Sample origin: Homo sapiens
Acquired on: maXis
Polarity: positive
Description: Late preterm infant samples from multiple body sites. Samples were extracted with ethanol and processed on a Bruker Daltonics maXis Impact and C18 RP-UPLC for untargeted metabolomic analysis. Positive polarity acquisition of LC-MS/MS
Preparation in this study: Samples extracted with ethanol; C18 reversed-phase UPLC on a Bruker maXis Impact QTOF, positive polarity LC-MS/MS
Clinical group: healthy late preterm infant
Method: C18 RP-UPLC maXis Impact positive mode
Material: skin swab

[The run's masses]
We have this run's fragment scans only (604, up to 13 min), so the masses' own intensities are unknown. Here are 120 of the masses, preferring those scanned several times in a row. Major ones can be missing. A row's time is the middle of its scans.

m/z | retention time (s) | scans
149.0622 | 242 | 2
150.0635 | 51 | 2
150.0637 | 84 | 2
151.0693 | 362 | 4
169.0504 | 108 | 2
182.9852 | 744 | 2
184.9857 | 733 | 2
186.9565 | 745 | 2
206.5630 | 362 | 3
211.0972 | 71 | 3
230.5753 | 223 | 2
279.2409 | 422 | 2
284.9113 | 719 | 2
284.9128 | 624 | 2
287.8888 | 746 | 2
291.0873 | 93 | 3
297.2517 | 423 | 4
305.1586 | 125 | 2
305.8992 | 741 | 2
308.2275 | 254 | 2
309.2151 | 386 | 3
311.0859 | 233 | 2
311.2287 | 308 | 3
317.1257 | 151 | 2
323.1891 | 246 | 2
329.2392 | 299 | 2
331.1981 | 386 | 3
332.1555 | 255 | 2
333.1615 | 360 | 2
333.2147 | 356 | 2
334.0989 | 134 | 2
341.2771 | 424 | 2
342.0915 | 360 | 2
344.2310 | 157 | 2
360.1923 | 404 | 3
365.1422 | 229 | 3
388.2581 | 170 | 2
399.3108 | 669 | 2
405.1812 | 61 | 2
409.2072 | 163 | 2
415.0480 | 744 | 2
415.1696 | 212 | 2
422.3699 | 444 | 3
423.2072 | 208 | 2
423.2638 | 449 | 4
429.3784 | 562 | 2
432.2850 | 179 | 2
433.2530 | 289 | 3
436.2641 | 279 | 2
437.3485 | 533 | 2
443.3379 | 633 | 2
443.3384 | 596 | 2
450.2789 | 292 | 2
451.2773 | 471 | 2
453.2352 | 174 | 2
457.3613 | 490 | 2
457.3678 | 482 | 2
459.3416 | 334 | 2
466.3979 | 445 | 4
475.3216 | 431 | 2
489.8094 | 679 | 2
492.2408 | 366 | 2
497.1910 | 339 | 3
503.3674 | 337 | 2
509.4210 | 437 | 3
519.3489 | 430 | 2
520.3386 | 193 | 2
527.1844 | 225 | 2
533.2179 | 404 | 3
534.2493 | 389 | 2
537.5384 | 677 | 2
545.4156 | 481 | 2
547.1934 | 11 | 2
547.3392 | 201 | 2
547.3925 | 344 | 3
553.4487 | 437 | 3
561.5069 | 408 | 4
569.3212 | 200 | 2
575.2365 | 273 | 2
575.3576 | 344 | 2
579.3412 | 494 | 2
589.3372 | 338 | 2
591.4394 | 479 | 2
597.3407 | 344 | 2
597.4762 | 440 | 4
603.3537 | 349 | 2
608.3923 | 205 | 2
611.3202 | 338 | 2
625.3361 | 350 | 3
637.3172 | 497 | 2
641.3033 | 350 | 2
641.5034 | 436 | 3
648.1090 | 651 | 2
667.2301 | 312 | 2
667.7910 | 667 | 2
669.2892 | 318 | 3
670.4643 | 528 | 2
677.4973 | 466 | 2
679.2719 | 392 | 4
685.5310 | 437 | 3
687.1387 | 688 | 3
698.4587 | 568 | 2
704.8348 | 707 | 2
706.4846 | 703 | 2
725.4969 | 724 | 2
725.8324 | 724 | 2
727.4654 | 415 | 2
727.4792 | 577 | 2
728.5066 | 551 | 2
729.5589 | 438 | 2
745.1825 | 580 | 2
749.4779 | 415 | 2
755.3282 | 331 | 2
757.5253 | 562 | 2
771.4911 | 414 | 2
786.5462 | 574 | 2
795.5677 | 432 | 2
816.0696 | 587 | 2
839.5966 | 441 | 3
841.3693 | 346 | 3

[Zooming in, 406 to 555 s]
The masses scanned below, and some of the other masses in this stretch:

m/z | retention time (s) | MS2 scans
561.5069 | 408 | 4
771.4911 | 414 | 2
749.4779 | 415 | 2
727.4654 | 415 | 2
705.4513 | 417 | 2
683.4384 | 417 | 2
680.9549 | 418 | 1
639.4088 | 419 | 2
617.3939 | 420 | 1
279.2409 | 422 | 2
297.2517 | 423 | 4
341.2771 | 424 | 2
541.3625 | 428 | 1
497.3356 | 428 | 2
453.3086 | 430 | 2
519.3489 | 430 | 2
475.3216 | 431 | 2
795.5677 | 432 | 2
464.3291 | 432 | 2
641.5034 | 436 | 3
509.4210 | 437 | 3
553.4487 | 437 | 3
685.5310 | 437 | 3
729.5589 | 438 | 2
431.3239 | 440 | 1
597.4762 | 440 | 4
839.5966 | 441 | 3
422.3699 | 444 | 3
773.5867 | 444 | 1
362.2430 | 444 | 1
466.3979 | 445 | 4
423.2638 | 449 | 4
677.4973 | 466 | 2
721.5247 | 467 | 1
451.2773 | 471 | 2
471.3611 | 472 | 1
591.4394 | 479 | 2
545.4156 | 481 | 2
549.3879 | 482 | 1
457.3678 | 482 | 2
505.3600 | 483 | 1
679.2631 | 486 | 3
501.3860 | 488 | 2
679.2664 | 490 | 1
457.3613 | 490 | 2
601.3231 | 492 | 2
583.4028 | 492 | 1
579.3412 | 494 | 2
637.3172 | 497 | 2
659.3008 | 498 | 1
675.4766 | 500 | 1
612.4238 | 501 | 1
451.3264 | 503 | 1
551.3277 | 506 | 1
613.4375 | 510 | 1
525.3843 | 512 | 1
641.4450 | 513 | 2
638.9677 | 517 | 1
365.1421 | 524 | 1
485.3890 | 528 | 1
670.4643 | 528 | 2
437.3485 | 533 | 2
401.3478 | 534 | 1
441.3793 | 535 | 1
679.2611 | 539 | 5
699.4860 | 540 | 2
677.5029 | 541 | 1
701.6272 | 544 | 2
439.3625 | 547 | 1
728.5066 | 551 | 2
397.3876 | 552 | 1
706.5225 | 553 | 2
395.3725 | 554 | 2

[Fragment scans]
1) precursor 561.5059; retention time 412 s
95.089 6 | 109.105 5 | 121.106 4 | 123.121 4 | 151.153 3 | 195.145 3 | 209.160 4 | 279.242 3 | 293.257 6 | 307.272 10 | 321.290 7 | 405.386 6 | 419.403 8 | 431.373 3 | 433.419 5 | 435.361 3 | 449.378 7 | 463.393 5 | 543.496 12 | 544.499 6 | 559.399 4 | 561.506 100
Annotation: Losses from the precursor: H2O to 543.496.

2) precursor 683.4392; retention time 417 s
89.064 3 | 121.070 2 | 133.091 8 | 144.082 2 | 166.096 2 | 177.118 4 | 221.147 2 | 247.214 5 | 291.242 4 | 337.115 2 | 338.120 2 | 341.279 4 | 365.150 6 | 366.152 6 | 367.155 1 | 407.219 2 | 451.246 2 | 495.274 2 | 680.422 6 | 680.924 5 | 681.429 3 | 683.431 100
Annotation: Tentative composition C35H64NaO11+. A better scan would help confirm this.

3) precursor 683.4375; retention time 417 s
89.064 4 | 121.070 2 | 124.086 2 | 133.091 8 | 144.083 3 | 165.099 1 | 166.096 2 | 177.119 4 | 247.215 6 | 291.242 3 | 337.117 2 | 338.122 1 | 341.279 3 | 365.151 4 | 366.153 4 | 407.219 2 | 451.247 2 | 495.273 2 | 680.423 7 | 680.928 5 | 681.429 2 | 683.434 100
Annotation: Tentative composition C35H64NaO11+. A better scan would help confirm this.

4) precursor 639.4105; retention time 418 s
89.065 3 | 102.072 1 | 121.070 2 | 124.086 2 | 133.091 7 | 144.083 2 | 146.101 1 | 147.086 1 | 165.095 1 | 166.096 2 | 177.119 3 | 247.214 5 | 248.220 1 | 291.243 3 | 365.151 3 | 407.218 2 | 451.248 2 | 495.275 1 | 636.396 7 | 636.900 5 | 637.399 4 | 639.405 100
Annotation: Tentative composition C33H60NaO10+. A better scan would help confirm this.

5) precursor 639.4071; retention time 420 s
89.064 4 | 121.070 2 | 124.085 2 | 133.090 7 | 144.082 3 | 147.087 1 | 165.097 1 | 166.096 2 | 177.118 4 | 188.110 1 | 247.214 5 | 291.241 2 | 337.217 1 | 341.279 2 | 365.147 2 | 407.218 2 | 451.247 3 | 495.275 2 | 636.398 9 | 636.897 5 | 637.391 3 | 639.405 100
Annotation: Tentative composition C33H60NaO10+. A better scan would help confirm this.

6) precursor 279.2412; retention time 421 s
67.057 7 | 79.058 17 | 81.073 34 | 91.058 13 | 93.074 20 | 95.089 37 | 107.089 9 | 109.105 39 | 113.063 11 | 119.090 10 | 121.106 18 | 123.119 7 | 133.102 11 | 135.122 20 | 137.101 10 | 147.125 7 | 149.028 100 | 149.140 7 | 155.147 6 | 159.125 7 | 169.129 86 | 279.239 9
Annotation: Fragments with one fitting formula: 149.140 C5H17N4O+, 147.125 C5H15N4O+.

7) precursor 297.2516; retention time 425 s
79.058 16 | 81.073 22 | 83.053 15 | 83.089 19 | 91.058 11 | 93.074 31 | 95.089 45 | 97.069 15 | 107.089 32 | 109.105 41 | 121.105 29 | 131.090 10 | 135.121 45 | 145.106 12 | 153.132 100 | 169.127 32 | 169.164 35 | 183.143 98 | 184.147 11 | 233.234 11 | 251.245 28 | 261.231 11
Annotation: Losses from the precursor: 2 H2O to 261.231, CH2O2 to 251.245, CH2O2 + H2O to 233.234.

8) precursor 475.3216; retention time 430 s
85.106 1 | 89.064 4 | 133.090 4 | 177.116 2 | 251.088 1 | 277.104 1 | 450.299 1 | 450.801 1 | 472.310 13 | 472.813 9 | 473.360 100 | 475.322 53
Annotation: Tentative composition C27H43N2O5+. The call may need more than this one scan. Much of the strong signal is not assigned to this ion.

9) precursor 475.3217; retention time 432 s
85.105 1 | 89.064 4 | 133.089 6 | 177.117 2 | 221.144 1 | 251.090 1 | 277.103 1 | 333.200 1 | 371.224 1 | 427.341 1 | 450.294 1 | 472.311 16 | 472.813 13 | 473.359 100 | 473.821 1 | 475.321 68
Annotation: Tentative composition C27H43N2O5+. The call may need more than this one scan.

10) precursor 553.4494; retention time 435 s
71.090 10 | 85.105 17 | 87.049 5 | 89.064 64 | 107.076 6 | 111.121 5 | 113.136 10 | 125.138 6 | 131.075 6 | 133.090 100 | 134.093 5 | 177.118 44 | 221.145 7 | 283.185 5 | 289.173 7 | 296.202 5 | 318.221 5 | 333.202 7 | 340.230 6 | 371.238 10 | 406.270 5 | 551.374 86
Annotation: Tentative composition C28H61N2O8+. This ion alone may not settle the call. Much of the strong signal is not assigned to this ion.

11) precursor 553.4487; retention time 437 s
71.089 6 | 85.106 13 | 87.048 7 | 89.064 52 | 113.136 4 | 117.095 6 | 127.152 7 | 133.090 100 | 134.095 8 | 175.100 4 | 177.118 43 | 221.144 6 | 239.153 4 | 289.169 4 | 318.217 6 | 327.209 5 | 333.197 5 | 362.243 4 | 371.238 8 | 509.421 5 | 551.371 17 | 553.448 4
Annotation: Tentative composition C28H61N2O8+. This ion alone may not settle the call. Much of the strong signal is not assigned to this ion.

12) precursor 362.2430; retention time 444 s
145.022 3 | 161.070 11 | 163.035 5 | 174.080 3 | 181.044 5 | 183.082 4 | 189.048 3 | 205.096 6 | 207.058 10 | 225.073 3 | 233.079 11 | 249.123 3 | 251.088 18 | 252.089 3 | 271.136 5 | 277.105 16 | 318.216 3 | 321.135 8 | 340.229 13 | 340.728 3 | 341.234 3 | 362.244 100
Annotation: Likely calcium adduct ion: CaC17H39N2OCl+. Confidence 0.65.

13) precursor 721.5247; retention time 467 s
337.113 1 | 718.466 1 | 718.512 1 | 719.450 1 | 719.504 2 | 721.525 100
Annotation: Tentative composition C40H74NaO9+. This ion alone may not settle the call.

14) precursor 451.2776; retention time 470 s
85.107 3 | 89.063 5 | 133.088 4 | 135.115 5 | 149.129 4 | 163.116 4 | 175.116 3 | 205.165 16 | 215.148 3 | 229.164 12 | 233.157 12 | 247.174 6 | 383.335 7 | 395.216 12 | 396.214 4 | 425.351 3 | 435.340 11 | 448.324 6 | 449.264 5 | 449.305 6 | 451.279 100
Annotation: Tentative composition C27H40NaO4+. This ion alone may not settle the call.

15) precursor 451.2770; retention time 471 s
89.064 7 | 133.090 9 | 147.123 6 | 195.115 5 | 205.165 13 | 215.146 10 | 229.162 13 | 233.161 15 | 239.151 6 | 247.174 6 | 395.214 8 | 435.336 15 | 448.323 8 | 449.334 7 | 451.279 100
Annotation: Tentative composition C27H40NaO4+. This ion alone may not settle the call.

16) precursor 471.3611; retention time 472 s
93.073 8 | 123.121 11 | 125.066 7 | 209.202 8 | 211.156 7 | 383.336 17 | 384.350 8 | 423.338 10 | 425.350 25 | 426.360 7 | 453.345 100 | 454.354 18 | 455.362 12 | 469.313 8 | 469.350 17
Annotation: Tentative composition C29H47N2O3+. A better scan would help confirm this. Confidence 0.83.
Peak formulas, by exact mass:
209.202 C13H25N2+
423.338 C28H43N2O+ loss of CH4O2
425.350 C28H45N2O+ loss of CH2O2
453.345 C29H45N2O2+ loss of H2O

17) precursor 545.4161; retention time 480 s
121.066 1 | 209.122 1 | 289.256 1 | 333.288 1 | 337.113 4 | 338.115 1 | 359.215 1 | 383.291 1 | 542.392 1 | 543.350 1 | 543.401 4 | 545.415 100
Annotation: Tentative composition C32H58NaO5+. This ion alone may not settle the call.

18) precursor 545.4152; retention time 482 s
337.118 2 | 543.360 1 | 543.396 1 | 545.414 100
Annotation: Tentative composition C32H58NaO5+. This ion alone may not settle the call.

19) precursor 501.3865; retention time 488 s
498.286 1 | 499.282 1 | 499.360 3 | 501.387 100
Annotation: Tentative composition C30H54NaO4+. This ion alone may not settle the call.

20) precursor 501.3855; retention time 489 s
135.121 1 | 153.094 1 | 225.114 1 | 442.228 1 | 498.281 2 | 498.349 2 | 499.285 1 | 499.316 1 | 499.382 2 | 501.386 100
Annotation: Tentative composition C32H51O4+. What was isolated is the M+2 isotope of that ion.

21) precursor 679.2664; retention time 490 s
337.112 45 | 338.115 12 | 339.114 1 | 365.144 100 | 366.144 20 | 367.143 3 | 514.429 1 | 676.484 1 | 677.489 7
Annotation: Candidate ion formulas, none certain: C33H43O15+ 0.10.

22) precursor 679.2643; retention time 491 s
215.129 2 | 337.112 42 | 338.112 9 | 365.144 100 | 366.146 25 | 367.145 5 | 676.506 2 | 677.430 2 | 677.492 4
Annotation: Candidate ion formulas, none certain: C33H43O15+ 0.23.

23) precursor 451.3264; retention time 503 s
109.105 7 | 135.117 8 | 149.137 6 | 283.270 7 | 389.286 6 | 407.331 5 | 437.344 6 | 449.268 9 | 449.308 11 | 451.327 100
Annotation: Tentative composition C30H43O3+. A better scan would help confirm this.

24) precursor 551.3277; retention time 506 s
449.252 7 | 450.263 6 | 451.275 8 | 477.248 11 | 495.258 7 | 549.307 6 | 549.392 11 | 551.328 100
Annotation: Likely formula C33H43FN2O4 ([M+H]+, ion C33H44FN2O4+). A better scan would help confirm this. Confidence 0.71.
Peak formulas, by exact mass:
449.252 C29H34FO3+ loss of C4H10N2O
477.248 C30H34FO4+ loss of C3H10N2
551.328 C33H44FN2O4+ precursor
Candidates for C33H43FN2O4 [M+H]+, with the chance of each:
0.27 Cc1nc2c(cc(C3CCC(C)(C)CC3)n2C)c(-c2cc(F)c3c(c2C)CCCO3)c1C(OC(C)(C)C)C(=O)O
0.73 not listed

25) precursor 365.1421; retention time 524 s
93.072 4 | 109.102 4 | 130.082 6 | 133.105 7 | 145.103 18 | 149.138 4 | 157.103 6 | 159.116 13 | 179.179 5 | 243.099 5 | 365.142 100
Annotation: Fragments with one fitting formula: 109.102 C8H13+, 93.072 C7H9+. Candidate ion formulas, none certain: C19H25O5S+ 0.32.

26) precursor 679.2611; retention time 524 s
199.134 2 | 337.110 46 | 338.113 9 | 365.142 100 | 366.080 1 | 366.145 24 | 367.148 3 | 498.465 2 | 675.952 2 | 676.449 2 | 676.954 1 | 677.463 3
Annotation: Candidate ion formulas, none certain: C33H43O15+ 0.33.

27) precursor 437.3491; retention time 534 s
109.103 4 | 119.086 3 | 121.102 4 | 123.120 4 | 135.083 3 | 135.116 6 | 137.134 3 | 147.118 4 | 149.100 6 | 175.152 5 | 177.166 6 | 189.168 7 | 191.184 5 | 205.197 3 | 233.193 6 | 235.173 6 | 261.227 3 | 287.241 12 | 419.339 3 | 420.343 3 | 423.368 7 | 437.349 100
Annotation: Losses from the precursor: H2O to 419.339. Fragments with one fitting formula: 137.134 C10H17+, 121.102 C9H13+, 109.103 C8H13+.

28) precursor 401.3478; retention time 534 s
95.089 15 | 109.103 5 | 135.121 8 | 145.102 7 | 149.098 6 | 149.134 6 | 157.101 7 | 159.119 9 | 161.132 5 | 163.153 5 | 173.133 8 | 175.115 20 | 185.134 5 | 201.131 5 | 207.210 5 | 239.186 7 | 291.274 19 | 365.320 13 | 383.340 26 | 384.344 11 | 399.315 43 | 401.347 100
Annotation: Losses from the precursor: H2O to 383.340. Fragments with one fitting formula: 149.134 C11H17+, 109.103 C8H13+.

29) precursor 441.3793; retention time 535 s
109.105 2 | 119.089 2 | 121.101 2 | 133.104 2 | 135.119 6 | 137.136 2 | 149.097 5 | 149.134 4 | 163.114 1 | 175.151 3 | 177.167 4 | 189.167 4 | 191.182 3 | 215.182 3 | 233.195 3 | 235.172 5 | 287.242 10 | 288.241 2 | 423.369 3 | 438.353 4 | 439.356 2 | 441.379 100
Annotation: Losses from the precursor: H2O to 423.369. Fragments with one fitting formula: 149.134 C11H17+.

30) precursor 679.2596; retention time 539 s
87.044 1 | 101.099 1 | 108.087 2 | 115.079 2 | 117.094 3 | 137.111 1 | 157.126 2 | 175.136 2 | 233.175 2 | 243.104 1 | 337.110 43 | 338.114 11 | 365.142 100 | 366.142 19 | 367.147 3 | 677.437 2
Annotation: No confident match or formula.

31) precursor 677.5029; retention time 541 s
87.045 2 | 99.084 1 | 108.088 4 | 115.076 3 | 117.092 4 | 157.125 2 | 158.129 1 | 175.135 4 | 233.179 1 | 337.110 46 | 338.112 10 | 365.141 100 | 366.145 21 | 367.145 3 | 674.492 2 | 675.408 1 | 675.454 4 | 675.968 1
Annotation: Tentative composition C37H70N2NaO7+. A better scan would help confirm this.

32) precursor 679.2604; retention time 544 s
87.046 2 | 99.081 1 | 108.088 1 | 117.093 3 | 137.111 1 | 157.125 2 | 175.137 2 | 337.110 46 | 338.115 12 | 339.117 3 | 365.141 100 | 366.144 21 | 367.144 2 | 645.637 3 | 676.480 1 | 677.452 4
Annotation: Candidate ion formulas, none certain: C33H43O15+ 0.45.

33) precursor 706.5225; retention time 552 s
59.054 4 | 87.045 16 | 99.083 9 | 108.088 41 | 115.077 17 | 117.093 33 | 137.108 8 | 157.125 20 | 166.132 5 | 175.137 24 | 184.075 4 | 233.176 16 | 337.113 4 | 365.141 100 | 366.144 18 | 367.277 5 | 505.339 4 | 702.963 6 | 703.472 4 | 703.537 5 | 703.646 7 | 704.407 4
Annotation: Fragments with one fitting formula: 137.108 C8H13N2+, 87.045 C4H7O2+.

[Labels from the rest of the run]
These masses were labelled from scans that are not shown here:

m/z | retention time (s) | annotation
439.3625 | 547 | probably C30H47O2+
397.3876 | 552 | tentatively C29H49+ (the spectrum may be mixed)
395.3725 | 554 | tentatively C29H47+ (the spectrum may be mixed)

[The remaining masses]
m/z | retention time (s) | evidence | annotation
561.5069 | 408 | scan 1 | unassigned
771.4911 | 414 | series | probably a PEG-type polymer or detergent, one of a series with steps of C2H4O
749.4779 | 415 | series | probably a PEG-type polymer or detergent, one of a series with steps of C2H4O
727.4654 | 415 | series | probably a PEG-type polymer or detergent, one of a series with steps of C2H4O
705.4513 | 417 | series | probably a PEG-type polymer or detergent, one of a series with steps of C2H4O
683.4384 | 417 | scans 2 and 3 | tentatively C35H64NaO11+, in a PEG-type series, so probably a contaminant
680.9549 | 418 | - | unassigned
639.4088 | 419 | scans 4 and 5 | tentatively C33H60NaO10+
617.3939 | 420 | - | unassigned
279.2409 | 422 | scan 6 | unassigned
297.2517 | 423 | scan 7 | unassigned
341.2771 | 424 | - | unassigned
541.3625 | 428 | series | probably a PEG-type polymer or detergent, one of a series with steps of C2H4O
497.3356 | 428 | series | probably a PEG-type polymer or detergent, one of a series with steps of C2H4O
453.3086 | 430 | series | probably a PEG-type polymer or detergent, one of a series with steps of C2H4O
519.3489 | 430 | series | probably a PEG-type polymer or detergent, one of a series with steps of C2H4O
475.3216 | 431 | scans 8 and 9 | tentatively C27H43N2O5+ (the spectrum may be mixed)
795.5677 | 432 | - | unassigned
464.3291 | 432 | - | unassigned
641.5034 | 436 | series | probably a PEG-type polymer or detergent, one of a series with steps of C2H4O
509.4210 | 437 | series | probably a PEG-type polymer or detergent, one of a series with steps of C2H4O
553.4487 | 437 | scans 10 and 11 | tentatively C28H61N2O8+ (the spectrum may be mixed)
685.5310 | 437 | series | probably a PEG-type polymer or detergent, one of a series with steps of C2H4O
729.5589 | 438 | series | probably a PEG-type polymer or detergent, one of a series with steps of C2H4O
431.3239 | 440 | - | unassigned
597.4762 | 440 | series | probably a PEG-type polymer or detergent, one of a series with steps of C2H4O
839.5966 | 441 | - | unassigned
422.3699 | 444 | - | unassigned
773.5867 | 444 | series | probably a PEG-type polymer or detergent, one of a series with steps of C2H4O
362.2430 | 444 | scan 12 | probably a calcium adduct ion
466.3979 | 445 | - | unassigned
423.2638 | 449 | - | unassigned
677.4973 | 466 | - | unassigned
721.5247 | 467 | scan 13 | tentatively C40H74NaO9+
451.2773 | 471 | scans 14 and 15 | tentatively C27H40NaO4+
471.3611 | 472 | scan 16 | tentatively C29H47N2O3+
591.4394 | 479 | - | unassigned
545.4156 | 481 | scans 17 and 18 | tentatively C32H58NaO5+
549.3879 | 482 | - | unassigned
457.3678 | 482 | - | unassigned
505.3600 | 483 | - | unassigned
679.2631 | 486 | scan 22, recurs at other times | unassigned (perhaps background, or a peak's tail)
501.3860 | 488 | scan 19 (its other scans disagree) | tentatively C30H54NaO4+
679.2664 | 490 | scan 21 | unassigned
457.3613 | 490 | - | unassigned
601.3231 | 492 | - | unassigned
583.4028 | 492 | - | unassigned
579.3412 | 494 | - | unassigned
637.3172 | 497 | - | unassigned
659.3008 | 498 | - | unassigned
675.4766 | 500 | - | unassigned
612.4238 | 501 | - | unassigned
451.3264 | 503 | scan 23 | tentatively C30H43O3+
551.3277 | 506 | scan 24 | probably C33H43FN2O4 [M+H]+
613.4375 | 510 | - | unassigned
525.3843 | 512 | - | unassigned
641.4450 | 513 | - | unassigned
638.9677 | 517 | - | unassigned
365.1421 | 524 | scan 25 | unassigned
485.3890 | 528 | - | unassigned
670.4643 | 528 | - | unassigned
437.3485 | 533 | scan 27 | unassigned
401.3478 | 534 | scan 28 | unassigned
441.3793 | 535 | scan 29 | unassigned
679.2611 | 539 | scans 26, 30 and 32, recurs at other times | unassigned (perhaps background, or a peak's tail)
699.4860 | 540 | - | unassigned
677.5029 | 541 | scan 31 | tentatively C37H70N2NaO7+
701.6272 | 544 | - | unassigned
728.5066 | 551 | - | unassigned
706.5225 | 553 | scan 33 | unassigned